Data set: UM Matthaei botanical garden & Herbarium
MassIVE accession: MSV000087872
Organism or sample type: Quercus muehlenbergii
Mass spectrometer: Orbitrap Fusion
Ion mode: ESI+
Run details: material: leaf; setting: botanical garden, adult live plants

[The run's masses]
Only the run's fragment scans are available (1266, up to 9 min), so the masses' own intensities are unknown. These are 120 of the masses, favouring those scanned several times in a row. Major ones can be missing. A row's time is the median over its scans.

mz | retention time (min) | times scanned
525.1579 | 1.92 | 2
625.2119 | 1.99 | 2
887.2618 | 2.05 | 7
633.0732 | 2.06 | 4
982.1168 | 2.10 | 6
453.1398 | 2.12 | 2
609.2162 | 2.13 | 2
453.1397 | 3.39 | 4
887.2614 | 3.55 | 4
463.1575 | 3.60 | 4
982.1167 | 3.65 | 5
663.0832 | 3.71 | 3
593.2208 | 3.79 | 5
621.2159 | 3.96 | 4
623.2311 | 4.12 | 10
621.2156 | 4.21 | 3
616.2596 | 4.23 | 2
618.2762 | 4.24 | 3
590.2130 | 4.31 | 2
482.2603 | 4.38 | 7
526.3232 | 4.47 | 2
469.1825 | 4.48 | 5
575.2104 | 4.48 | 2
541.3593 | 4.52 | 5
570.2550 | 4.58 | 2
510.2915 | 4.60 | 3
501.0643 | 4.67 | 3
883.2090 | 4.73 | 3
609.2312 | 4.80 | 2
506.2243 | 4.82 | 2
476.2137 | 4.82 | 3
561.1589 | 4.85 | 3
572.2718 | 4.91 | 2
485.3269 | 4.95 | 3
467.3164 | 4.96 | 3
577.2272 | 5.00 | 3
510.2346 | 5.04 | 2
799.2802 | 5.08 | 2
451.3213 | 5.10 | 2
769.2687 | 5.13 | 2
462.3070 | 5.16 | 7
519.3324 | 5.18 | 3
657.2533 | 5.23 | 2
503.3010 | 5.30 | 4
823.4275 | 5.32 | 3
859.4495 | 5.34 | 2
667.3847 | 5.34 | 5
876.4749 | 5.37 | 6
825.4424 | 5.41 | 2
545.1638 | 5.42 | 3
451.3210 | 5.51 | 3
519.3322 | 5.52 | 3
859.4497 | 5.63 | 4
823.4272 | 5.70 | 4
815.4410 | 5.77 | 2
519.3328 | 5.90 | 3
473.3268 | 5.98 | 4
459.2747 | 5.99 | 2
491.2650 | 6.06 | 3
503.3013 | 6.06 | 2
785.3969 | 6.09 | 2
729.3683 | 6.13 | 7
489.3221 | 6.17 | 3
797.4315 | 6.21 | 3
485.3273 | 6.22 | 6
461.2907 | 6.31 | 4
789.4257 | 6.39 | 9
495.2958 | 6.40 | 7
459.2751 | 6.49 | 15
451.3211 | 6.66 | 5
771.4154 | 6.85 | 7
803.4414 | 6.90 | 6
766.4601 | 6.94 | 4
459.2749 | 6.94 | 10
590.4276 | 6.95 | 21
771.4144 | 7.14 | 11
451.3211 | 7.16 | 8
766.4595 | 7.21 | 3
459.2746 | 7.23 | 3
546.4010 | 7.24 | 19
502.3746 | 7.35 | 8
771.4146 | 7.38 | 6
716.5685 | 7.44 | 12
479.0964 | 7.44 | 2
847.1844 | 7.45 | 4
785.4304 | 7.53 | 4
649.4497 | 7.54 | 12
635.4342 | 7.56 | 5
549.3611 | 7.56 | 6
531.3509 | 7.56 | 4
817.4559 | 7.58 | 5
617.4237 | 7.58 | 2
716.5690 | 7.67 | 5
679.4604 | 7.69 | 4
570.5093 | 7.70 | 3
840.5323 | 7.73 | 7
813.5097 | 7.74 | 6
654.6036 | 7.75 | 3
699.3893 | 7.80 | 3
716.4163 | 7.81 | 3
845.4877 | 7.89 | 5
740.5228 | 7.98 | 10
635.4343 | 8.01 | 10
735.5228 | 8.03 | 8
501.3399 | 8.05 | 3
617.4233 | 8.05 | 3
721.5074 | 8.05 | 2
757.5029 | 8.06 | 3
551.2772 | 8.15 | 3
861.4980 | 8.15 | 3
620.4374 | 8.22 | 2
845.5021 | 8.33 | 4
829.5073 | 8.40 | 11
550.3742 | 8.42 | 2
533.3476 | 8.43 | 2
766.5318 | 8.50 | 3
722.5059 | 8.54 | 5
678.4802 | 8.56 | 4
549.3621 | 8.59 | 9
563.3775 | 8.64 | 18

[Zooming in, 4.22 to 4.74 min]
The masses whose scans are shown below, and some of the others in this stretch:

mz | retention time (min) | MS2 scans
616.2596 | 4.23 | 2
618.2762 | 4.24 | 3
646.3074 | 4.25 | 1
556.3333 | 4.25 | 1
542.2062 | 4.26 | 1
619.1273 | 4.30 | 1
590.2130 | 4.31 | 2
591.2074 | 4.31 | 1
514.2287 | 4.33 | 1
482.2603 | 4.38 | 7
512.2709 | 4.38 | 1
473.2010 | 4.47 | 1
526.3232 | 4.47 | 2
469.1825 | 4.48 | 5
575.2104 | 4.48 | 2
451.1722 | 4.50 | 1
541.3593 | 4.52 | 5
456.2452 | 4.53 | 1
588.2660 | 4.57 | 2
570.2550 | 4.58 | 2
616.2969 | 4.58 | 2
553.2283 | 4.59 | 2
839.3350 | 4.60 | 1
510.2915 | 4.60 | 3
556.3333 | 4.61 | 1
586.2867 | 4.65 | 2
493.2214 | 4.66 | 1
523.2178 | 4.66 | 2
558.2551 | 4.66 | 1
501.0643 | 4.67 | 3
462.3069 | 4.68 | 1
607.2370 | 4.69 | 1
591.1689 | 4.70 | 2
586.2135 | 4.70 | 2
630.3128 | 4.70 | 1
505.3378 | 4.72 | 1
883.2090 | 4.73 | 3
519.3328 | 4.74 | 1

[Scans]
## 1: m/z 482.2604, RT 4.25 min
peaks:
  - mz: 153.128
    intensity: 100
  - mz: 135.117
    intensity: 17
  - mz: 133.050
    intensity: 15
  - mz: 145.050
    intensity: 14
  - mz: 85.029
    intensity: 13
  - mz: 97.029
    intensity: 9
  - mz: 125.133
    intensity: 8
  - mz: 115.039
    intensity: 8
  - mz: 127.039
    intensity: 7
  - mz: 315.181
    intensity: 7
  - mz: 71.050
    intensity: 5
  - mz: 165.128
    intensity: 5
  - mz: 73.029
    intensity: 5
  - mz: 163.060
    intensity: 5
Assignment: Ion C21H40NO11+, likely [M+NH4]+ of C21H36O11; structure open.
Peak formulas, by exact mass:
- 71.050 C4H7O+
- 73.029 C3H5O2+
- 85.029 C4H5O2+
- 97.029 C5H5O2+
- 115.039 C5H7O3+
- 125.133 C9H17+
- 127.039 C6H7O3+
- 133.050 C5H9O4+
- 135.117 C10H15+
- 145.050 C6H9O4+
- 153.128 C10H17O+
- 163.060 C6H11O5+
- 165.128 C11H17O+
- 315.181 C16H27O6+

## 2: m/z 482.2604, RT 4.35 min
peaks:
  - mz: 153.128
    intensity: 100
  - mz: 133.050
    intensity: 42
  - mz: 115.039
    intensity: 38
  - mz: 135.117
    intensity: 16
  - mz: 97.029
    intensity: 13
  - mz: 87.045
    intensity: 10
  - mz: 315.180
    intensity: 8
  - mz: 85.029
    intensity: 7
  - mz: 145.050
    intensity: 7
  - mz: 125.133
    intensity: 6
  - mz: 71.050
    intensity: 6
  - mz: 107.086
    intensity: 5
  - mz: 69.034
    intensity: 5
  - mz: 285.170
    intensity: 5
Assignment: Ion C21H40NO11+, likely [M+NH4]+ of C21H36O11; structure open.
Peak formulas, by exact mass:
- 69.034 C4H5O+
- 71.050 C4H7O+
- 85.029 C4H5O2+
- 87.045 C4H7O2+
- 97.029 C5H5O2+
- 107.086 C8H11+
- 115.039 C5H7O3+
- 125.133 C9H17+
- 133.050 C5H9O4+
- 135.117 C10H15+
- 145.050 C6H9O4+
- 153.128 C10H17O+
- 285.170 C15H25O5+
- 315.180 C16H27O6+

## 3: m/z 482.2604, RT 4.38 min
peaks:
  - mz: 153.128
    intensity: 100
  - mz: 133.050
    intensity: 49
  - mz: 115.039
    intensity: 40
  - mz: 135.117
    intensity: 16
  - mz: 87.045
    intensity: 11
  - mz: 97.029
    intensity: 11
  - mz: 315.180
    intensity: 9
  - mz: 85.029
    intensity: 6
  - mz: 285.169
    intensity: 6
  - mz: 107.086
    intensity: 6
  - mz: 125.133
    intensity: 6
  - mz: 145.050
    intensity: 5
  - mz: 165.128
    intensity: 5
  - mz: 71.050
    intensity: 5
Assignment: Ion C21H40NO11+, likely [M+NH4]+ of C21H36O11; structure open.
Peak formulas, by exact mass:
- 71.050 C4H7O+
- 85.029 C4H5O2+
- 87.045 C4H7O2+
- 97.029 C5H5O2+
- 107.086 C8H11+
- 115.039 C5H7O3+
- 125.133 C9H17+
- 133.050 C5H9O4+
- 135.117 C10H15+
- 145.050 C6H9O4+
- 153.128 C10H17O+
- 165.128 C11H17O+
- 285.169 C15H25O5+
- 315.180 C16H27O6+

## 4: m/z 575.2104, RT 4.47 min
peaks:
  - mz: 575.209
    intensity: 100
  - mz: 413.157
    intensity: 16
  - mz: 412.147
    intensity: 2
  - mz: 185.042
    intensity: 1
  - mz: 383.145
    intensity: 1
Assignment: Ion C27H36NaO12+, likely [M+Na]+ of C27H36O12; structure open.
Peak formulas, by exact mass:
- 185.042 C6H10NaO5+
- 413.157 C21H26NaO7+
- 575.209 C27H36NaO12+ (precursor)

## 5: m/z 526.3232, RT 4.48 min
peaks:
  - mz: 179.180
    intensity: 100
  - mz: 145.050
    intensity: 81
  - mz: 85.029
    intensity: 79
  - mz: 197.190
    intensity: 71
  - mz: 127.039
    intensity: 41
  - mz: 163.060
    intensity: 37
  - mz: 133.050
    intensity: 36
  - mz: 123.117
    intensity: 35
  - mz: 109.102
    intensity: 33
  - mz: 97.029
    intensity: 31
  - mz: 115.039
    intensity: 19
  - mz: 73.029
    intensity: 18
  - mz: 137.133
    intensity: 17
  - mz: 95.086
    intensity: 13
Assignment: [M+NH4]+ of C24H44O11; a weak lead is CC(O)CCC1C(C)CC(OC2OC(COC3OCC(O)(CO)C3O)C(O)C(O)C2O)CC1(C)C or something close to it.
Peak formulas, by exact mass:
- 73.029 C3H5O2+
- 85.029 C4H5O2+
- 95.086 C7H11+
- 97.029 C5H5O2+
- 109.102 C8H13+
- 115.039 C5H7O3+
- 123.117 C9H15+
- 127.039 C6H7O3+
- 133.050 C5H9O4+
- 137.133 C10H17+
- 145.050 C6H9O4+
- 163.060 C6H11O5+
- 179.180 C13H23+
- 197.190 C13H25O+

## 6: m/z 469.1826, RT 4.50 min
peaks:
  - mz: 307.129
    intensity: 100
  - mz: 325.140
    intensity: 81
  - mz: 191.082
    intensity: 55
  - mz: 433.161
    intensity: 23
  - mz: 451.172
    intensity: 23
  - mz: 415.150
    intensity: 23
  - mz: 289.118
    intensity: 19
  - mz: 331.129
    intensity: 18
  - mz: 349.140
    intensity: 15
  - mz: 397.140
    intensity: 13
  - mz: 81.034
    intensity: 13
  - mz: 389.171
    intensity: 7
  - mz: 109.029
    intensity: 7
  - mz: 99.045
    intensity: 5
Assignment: Best ion formula, uncertain: C21H29N2O10+.
Peak formulas, by exact mass:
- 81.034 C5H5O+
- 99.045 C5H7O2+
- 109.029 C6H5O2+
- 191.082 C10H11N2O2+
- 289.118 C15H17N2O4+
- 307.129 C15H19N2O5+
- 325.140 C15H21N2O6+
- 331.129 C17H19N2O5+
- 349.140 C17H21N2O6+
- 389.171 C20H25N2O6+ (CH4O4 lost)
- 397.140 C21H21N2O6+
- 415.150 C21H23N2O7+ (3 H2O lost)
- 433.161 C21H25N2O8+ (2 H2O lost)
- 451.172 C21H27N2O9+ (H2O lost)

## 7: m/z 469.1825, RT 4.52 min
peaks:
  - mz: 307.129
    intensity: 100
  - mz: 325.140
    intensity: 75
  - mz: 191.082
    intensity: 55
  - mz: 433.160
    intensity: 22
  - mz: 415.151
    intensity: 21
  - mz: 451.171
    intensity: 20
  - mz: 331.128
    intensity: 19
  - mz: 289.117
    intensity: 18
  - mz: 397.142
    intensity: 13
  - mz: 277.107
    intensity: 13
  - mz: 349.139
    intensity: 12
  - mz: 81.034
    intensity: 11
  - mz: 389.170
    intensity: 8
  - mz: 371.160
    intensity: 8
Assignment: Best ion formula, uncertain: C21H29N2O10+.
Peak formulas, by exact mass:
- 81.034 C5H5O+
- 191.082 C10H11N2O2+
- 277.107 C15H17O5+
- 289.117 C15H17N2O4+
- 307.129 C15H19N2O5+
- 325.140 C15H21N2O6+
- 331.128 C17H19N2O5+
- 349.139 C17H21N2O6+
- 371.160 C20H23N2O5+
- 389.170 C20H25N2O6+ (CH4O4 lost)
- 415.151 C21H23N2O7+ (3 H2O lost)
- 433.160 C21H25N2O8+ (2 H2O lost)
- 451.171 C21H27N2O9+ (H2O lost)

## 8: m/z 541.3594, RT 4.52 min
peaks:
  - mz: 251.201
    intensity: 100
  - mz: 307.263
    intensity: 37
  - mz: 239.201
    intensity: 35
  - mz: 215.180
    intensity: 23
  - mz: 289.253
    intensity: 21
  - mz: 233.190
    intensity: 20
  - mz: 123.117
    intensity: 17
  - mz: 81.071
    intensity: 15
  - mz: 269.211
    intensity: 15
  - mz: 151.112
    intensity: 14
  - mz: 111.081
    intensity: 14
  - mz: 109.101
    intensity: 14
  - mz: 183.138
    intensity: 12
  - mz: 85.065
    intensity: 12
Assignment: Tentative formulas, best first: C26H53O11+, score 0.67; C27H49N4O7+, score 0.13. If right, neutral C26H52O11, [M+H]+. If C26H53O11+: fragments: 289.253 C20H33O+, 269.211 C16H29O3+, 251.201 C16H27O2+, 239.201 C15H27O2+, 233.190 C16H25O+, 215.180 C16H23+, 183.138 C11H19O2+, 151.112 C10H15O+, 123.117 C9H15+, 111.081 C7H11O+, 109.101 C8H13+, 85.065 C5H9O+, 81.071 C6H9+.

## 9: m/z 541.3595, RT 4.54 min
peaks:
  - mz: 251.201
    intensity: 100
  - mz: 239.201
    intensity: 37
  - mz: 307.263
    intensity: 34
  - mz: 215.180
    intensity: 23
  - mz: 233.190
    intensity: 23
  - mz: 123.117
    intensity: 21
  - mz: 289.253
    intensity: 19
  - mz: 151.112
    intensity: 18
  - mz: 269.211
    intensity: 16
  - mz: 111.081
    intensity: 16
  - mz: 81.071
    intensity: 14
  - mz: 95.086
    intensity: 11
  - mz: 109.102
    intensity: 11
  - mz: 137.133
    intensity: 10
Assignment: Tentative formulas, best first: C26H53O11+, score 0.57; C27H49N4O7+, score 0.22. If right, neutral C26H52O11, [M+H]+. If C26H53O11+: fragment formulas: 289.253 C20H33O+, 269.211 C16H29O3+, 251.201 C16H27O2+, 239.201 C15H27O2+, 233.190 C16H25O+, 215.180 C16H23+, 151.112 C10H15O+, 137.133 C10H17+, 123.117 C9H15+, 111.081 C7H11O+, 109.102 C8H13+, 95.086 C7H11+, 81.071 C6H9+.

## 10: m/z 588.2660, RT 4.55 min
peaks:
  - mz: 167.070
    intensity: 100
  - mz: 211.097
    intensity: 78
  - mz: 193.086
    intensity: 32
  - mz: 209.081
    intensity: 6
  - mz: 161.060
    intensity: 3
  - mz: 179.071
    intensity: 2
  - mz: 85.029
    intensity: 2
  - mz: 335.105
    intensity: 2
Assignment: Ion C27H42NO13+, likely [M+NH4]+ of C27H38O13; structure open.
Peak formulas, by exact mass:
- 167.070 C9H11O3+
- 193.086 C11H13O3+
- 209.081 C11H13O4+
- 211.097 C11H15O4+
Structure candidates for C27H38O13 [M+NH4]+, most likely first:
- COc1cc(C(O)C(CO)Oc2c(OC)cc(CCCO)cc2OC)ccc1OC1OC(CO)C(O)C(O)C1O, p=12%
- something else, p=88%

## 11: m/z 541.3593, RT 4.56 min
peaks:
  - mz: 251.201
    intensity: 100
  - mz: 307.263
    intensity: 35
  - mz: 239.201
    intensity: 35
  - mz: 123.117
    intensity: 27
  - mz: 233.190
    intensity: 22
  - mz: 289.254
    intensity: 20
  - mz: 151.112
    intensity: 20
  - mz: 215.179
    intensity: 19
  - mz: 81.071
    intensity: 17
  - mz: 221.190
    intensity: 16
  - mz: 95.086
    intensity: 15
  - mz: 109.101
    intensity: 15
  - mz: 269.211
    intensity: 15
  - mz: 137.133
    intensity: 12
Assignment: Fragments with one fitting formula: 151.112 C10H15O+, 137.133 C10H17+, 123.117 C9H15+, 109.101 C8H13+, 95.086 C7H11+, 81.071 C6H9+. Tentative formulas, best first: C27H49N4O7+, score 0.21.

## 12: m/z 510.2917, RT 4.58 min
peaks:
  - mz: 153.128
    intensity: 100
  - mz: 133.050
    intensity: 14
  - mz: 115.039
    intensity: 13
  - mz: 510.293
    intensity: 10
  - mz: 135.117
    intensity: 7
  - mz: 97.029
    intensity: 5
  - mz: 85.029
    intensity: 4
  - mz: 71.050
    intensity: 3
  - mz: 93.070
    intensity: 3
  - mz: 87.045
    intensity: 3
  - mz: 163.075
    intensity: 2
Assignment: Best ion formula, uncertain: C23H44NO11+.
Peak formulas, by exact mass:
- 97.029 C5H5O2+
- 115.039 C5H7O3+
- 133.050 C5H9O4+
- 135.117 C10H15+
- 153.128 C10H17O+
- 510.293 C23H44NO11+ (precursor)

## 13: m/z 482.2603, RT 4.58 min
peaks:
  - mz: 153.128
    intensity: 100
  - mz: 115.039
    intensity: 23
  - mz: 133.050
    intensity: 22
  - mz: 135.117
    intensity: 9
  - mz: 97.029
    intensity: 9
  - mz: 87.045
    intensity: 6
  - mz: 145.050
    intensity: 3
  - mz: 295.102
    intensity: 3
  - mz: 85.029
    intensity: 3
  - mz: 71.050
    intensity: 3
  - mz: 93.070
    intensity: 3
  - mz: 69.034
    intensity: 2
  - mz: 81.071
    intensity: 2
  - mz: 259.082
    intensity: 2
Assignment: Ion C21H40NO11+, likely [M+NH4]+ of C21H36O11; structure open.
Peak formulas, by exact mass:
- 87.045 C4H7O2+
- 97.029 C5H5O2+
- 115.039 C5H7O3+
- 133.050 C5H9O4+
- 135.117 C10H15+
- 153.128 C10H17O+
Structure candidates for C21H36O11 [M+NH4]+, most likely first:
- C=CC1(C)CCC(C(C)(C)OC2OC(COC3OCC(O)(CO)C3O)C(O)C(O)C2O)O1, p=13%
- CC1(C)C2CCC(O)(COC3OC(COC4OCC(O)(CO)C4O)C(O)C(O)C3O)C1C2, p=4%
- CC1(C)OC2(C)CCC1CC2OC1OC(COC2OCC(O)(CO)C2O)C(O)C(O)C1O, p=4%
- Linalool oxide D 3-[apiosyl-(1->6)-glucoside], C=CC1(C)CCC(OC2OC(COC3OCC(O)(CO)C3O)C(O)C(O)C2O)C(C)(C)O1, p=4%
- something else, p=75%

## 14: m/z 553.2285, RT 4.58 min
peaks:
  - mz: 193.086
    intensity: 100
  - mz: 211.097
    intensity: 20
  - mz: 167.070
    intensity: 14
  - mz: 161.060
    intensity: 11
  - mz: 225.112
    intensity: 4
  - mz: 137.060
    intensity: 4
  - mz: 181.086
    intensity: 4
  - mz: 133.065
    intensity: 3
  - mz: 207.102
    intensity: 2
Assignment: Composition C27H37O12+; not identified further.
Peak formulas, by exact mass:
- 137.060 C8H9O2+
- 161.060 C10H9O2+
- 167.070 C9H11O3+
- 193.086 C11H13O3+
- 211.097 C11H15O4+
- 225.112 C12H17O4+

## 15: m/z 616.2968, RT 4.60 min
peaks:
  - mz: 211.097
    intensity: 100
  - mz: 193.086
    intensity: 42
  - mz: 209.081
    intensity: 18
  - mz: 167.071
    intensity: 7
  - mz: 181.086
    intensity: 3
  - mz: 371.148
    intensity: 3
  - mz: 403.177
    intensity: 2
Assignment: Ion C29H46NO13+, likely [M+NH4]+ of C29H42O13; structure open. A better scan would help confirm this.
Peak formulas, by exact mass:
- 167.071 C9H11O3+
- 193.086 C11H13O3+
- 209.081 C11H13O4+
- 211.097 C11H15O4+

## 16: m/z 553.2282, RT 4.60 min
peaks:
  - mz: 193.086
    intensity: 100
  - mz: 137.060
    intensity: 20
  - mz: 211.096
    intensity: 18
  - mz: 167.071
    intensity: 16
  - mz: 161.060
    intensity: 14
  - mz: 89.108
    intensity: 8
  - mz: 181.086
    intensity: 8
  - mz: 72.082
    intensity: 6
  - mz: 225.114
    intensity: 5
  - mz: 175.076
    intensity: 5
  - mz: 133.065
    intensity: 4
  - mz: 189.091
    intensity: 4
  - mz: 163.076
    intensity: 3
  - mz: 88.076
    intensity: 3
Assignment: Composition C27H37O12+; not identified further.
Peak formulas, by exact mass:
- 133.065 C9H9O+
- 137.060 C8H9O2+
- 161.060 C10H9O2+
- 167.071 C9H11O3+
- 175.076 C11H11O2+
- 181.086 C10H13O3+
- 193.086 C11H13O3+
- 211.096 C11H15O4+

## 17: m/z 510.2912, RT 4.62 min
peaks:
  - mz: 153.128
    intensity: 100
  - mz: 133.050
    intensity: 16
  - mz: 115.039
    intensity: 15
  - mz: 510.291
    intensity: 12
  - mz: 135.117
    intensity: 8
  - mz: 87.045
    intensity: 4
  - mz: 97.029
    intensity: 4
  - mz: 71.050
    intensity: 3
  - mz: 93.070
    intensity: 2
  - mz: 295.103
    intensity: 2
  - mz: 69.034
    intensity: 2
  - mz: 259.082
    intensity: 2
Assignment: Best ion formula, uncertain: C23H44NO11+.
Peak formulas, by exact mass:
- 87.045 C4H7O2+
- 97.029 C5H5O2+
- 115.039 C5H7O3+
- 133.050 C5H9O4+
- 135.117 C10H15+
- 153.128 C10H17O+
- 510.291 C23H44NO11+ (precursor)

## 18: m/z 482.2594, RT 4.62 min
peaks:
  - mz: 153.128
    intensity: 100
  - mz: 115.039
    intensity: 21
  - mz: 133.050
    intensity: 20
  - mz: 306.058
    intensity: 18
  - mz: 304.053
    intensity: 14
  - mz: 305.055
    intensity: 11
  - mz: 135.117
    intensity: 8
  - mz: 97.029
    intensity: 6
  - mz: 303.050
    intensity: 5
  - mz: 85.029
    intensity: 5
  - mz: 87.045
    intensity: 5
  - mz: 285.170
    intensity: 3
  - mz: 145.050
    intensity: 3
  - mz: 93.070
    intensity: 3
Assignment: Ion C21H40NO11+, likely [M+NH4]+ of C21H36O11; structure open.
Peak formulas, by exact mass:
- 85.029 C4H5O2+
- 87.045 C4H7O2+
- 97.029 C5H5O2+
- 115.039 C5H7O3+
- 133.050 C5H9O4+
- 135.117 C10H15+
- 153.128 C10H17O+
Structure candidates for C21H36O11 [M+NH4]+, most likely first:
- C=CC1(C)CCC(C(C)(C)OC2OC(COC3OCC(O)(CO)C3O)C(O)C(O)C2O)O1, p=13%
- CC1(C)C2CCC(O)(COC3OC(COC4OCC(O)(CO)C4O)C(O)C(O)C3O)C1C2, p=4%
- CC1(C)OC2(C)CCC1CC2OC1OC(COC2OCC(O)(CO)C2O)C(O)C(O)C1O, p=4%
- Linalool oxide D 3-[apiosyl-(1->6)-glucoside], C=CC1(C)CCC(OC2OC(COC3OCC(O)(CO)C3O)C(O)C(O)C2O)C(C)(C)O1, p=4%
- something else, p=75%

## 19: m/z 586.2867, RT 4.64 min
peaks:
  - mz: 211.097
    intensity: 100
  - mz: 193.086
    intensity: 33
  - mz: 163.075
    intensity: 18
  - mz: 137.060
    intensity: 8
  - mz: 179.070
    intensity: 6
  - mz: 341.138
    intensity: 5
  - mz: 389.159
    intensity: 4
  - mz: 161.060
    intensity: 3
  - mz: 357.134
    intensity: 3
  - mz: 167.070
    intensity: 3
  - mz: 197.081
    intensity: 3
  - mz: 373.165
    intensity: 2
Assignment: Best ion formula, uncertain: C28H44NO12+.
Peak formulas, by exact mass:
- 137.060 C8H9O2+
- 163.075 C10H11O2+
- 179.070 C10H11O3+
- 193.086 C11H13O3+
- 211.097 C11H15O4+

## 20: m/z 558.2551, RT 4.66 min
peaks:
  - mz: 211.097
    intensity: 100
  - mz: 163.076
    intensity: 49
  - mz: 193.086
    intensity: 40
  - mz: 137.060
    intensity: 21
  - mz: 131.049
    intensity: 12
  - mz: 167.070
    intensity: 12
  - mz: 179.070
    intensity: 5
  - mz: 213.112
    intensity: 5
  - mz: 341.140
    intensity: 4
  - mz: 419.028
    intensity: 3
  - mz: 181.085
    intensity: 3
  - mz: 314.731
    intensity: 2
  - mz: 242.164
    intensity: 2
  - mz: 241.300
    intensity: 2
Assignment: Ion C26H40NO12+, likely [M+NH4]+ of C26H36O12; structure open.
Peak formulas, by exact mass:
- 131.049 C9H7O+
- 137.060 C8H9O2+
- 163.076 C10H11O2+
- 167.070 C9H11O3+
- 179.070 C10H11O3+
- 193.086 C11H13O3+
- 211.097 C11H15O4+
- 213.112 C11H17O4+

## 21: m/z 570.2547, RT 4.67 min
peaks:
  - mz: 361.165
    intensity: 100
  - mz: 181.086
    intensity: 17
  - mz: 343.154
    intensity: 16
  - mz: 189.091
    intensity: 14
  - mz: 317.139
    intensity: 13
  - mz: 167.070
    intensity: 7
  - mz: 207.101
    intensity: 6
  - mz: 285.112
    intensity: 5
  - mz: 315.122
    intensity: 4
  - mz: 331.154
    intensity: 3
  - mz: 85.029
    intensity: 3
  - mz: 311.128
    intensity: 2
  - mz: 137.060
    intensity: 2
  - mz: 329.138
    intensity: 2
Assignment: [M+NH4]+ of C27H36O12; a weak lead is COc1cc(C2Oc3c(OC)cc(CCCO)cc3C2COC2OC(CO)C(O)C(O)C2O)cc(OC)c1O or something close to it. Class: 2-arylbenzofuran flavonoids.
Peak formulas, by exact mass:
- 167.070 C9H11O3+
- 181.086 C10H13O3+
- 189.091 C12H13O2+
- 207.101 C12H15O3+
- 285.112 C17H17O4+
- 317.139 C18H21O5+
- 343.154 C20H23O5+
- 361.165 C20H25O6+

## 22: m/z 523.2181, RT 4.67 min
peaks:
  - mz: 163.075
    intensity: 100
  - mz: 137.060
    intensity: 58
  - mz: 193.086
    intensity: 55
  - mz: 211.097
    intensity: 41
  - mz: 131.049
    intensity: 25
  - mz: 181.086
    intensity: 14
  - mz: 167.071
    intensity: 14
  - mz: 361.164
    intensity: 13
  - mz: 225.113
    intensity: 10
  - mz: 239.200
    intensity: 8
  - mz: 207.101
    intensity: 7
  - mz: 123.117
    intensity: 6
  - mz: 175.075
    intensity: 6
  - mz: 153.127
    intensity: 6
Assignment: Comes out with scan 20, and together they fit one molecule, C26H36O12, as [M+NH4]+ there and [M+H-H2O]+ here. So this ion is probably C26H35O11+.
Peak formulas, by exact mass:
- 123.117 C9H15+
- 131.049 C9H7O+
- 137.060 C8H9O2+
- 153.127 C10H17O+
- 163.075 C10H11O2+
- 167.071 C9H11O3+
- 175.075 C11H11O2+
- 181.086 C10H13O3+
- 193.086 C11H13O3+
- 207.101 C12H15O3+
- 211.097 C11H15O4+
- 225.113 C12H17O4+
- 239.200 C15H27O2+
- 361.164 C20H25O6+

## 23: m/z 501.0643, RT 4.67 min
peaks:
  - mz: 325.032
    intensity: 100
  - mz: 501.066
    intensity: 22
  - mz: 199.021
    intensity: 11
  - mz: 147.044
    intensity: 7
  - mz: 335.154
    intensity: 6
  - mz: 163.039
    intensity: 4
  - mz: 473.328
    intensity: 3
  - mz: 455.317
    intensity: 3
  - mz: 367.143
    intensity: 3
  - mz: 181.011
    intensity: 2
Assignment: [M+Na]+ of C21H18O13; probably Quercetin-3-O-glucuronide, O=C(O)C1OC(Oc2c(-c3ccc(O)c(O)c3)oc3cc(O)cc(O)c3c2=O)C(O)C(O)C1O or a near isomer. Class: Flavonoids.
Peak formulas, by exact mass:
- 147.044 C9H7O2+
- 199.021 C6H8NaO6+
- 325.032 C15H10NaO7+
- 501.066 C21H18NaO13+ (precursor)

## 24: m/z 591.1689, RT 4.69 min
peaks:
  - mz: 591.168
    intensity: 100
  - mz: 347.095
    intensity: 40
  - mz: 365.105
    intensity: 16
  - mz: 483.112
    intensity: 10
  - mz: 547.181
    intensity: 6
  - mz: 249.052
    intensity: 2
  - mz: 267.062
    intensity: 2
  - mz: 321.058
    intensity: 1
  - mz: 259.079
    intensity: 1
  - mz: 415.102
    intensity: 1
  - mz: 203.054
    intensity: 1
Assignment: Ion C26H32NaO14+, likely [M+Na]+ of C26H32O14; structure open.
Peak formulas, by exact mass:
- 249.052 C14H10NaO3+
- 267.062 C14H12NaO4+
- 347.095 C12H20NaO10+
- 365.105 C12H22NaO11+
- 547.181 C25H32NaO12+ (CO2 lost)
- 591.168 C26H32NaO14+ (precursor)
Structure candidates for C26H32O14 [M+Na]+, most likely first:
- O=C(OCc1ccccc1)c1c(O)cccc1OC1OC(COC2OC(CO)C(O)C(O)C2O)C(O)C(O)C1O (in silico), p=13%
- something else, p=87%

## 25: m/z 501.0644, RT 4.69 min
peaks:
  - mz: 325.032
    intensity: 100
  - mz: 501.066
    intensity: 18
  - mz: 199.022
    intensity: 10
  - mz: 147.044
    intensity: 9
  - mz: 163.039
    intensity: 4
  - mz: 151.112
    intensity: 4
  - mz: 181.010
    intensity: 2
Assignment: Composition C21H18NaO13+; not identified further.
Peak formulas, by exact mass:
- 147.044 C9H7O2+
- 163.039 C9H7O3+
- 199.022 C6H8NaO6+
- 325.032 C15H10NaO7+
- 501.066 C21H18NaO13+ (precursor)

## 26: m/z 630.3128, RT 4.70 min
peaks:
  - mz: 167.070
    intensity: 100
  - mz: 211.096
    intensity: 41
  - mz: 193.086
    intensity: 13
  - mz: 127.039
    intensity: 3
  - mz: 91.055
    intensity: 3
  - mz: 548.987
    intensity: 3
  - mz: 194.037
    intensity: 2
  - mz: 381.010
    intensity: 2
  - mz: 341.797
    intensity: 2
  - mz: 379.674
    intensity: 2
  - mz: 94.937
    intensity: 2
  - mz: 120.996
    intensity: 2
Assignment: Ion C30H48NO13+, likely [M+NH4]+ of C30H44O13; structure open.
Peak formulas, by exact mass:
- 167.070 C9H11O3+
- 193.086 C11H13O3+
- 211.096 C11H15O4+

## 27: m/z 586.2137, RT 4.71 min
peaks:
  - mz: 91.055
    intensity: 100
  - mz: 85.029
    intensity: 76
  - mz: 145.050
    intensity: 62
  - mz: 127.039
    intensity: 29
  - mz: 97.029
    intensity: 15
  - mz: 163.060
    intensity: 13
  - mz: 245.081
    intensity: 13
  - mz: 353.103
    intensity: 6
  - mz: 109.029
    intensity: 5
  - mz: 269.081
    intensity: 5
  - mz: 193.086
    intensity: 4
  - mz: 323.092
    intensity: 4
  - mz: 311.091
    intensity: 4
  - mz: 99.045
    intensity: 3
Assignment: Comes out with scan 24, and the two masses fit one molecule, C26H32O14, as [M+Na]+ there and [M+NH4]+ here. That would make the ion C26H36NO14+.
Peak formulas, by exact mass:
- 85.029 C4H5O2+
- 91.055 C7H7+
- 97.029 C5H5O2+
- 109.029 C6H5O2+
- 127.039 C6H7O3+
- 145.050 C6H9O4+
- 163.060 C6H11O5+
- 245.081 C14H13O4+
- 269.081 C16H13O4+

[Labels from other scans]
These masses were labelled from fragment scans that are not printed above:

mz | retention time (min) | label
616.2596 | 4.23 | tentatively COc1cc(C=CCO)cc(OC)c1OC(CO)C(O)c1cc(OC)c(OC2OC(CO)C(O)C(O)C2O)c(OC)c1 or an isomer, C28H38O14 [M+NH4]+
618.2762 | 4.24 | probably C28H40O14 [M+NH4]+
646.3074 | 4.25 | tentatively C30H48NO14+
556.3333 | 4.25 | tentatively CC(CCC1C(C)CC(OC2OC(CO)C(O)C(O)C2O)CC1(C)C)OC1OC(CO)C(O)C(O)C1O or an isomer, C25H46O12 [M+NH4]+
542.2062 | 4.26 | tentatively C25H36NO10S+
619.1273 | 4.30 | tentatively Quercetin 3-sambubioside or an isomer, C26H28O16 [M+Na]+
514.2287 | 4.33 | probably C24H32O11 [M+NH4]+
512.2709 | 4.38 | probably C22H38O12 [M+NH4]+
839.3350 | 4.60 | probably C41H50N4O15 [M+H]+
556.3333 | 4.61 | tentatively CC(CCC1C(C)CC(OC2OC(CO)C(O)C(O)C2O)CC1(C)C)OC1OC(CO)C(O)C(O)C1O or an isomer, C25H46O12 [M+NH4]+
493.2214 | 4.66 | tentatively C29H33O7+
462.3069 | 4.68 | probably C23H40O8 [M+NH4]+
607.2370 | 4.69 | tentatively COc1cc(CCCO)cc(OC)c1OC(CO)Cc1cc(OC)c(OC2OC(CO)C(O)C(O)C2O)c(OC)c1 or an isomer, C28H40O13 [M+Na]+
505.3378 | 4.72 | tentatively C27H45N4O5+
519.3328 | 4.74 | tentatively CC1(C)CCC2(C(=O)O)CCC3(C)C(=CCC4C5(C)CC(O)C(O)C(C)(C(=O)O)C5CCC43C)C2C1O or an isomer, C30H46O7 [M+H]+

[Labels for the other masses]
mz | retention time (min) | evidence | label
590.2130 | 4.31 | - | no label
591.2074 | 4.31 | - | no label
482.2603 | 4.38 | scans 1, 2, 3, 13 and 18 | probably C21H36O11 [M+NH4]+
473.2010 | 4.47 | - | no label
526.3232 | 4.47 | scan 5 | tentatively CC(O)CCC1C(C)CC(OC2OC(COC3OCC(O)(CO)C3O)C(O)C(O)C2O)CC1(C)C or an isomer, C24H44O11 [M+NH4]+
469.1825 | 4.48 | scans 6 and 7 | tentatively C21H29N2O10+
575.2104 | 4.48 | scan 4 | probably C27H36O12 [M+Na]+
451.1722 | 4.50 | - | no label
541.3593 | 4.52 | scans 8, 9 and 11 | no label
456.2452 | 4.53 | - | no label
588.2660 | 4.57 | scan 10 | probably C27H38O13 [M+NH4]+
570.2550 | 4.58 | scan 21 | tentatively COc1cc(C2Oc3c(OC)cc(CCCO)cc3C2COC2OC(CO)C(O)C(O)C2O)cc(OC)c1O or an isomer, C27H36O12 [M+NH4]+
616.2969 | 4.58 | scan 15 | probably C29H42O13 [M+NH4]+
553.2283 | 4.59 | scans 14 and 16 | C27H37O12+
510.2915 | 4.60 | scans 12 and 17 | tentatively C23H44NO11+
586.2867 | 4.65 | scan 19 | tentatively C28H44NO12+
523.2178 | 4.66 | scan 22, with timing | probably [M+H-H2O]+ of the molecule that gives 558.2551 (C26H36O12)
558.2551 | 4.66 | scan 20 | probably C26H36O12 [M+NH4]+
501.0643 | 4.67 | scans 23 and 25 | likely Quercetin-3-O-glucuronide or an isomer, C21H18O13 [M+Na]+
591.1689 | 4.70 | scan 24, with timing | probably [M+Na]+ of the molecule that gives 586.2135 (C26H32O14)
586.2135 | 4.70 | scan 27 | probably C26H32O14 [M+NH4]+
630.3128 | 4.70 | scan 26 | probably C30H44O13 [M+NH4]+
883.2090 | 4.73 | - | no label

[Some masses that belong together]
- At 4.66 min, 2 masses probably come from one molecule, C26H36O12: 558.2551 [M+NH4]+ and 523.2178 [M+H-H2O]+.
- At 4.70 min, 2 masses probably come from one molecule, C26H32O14: 586.2135 [M+NH4]+ and 591.1689 [M+Na]+.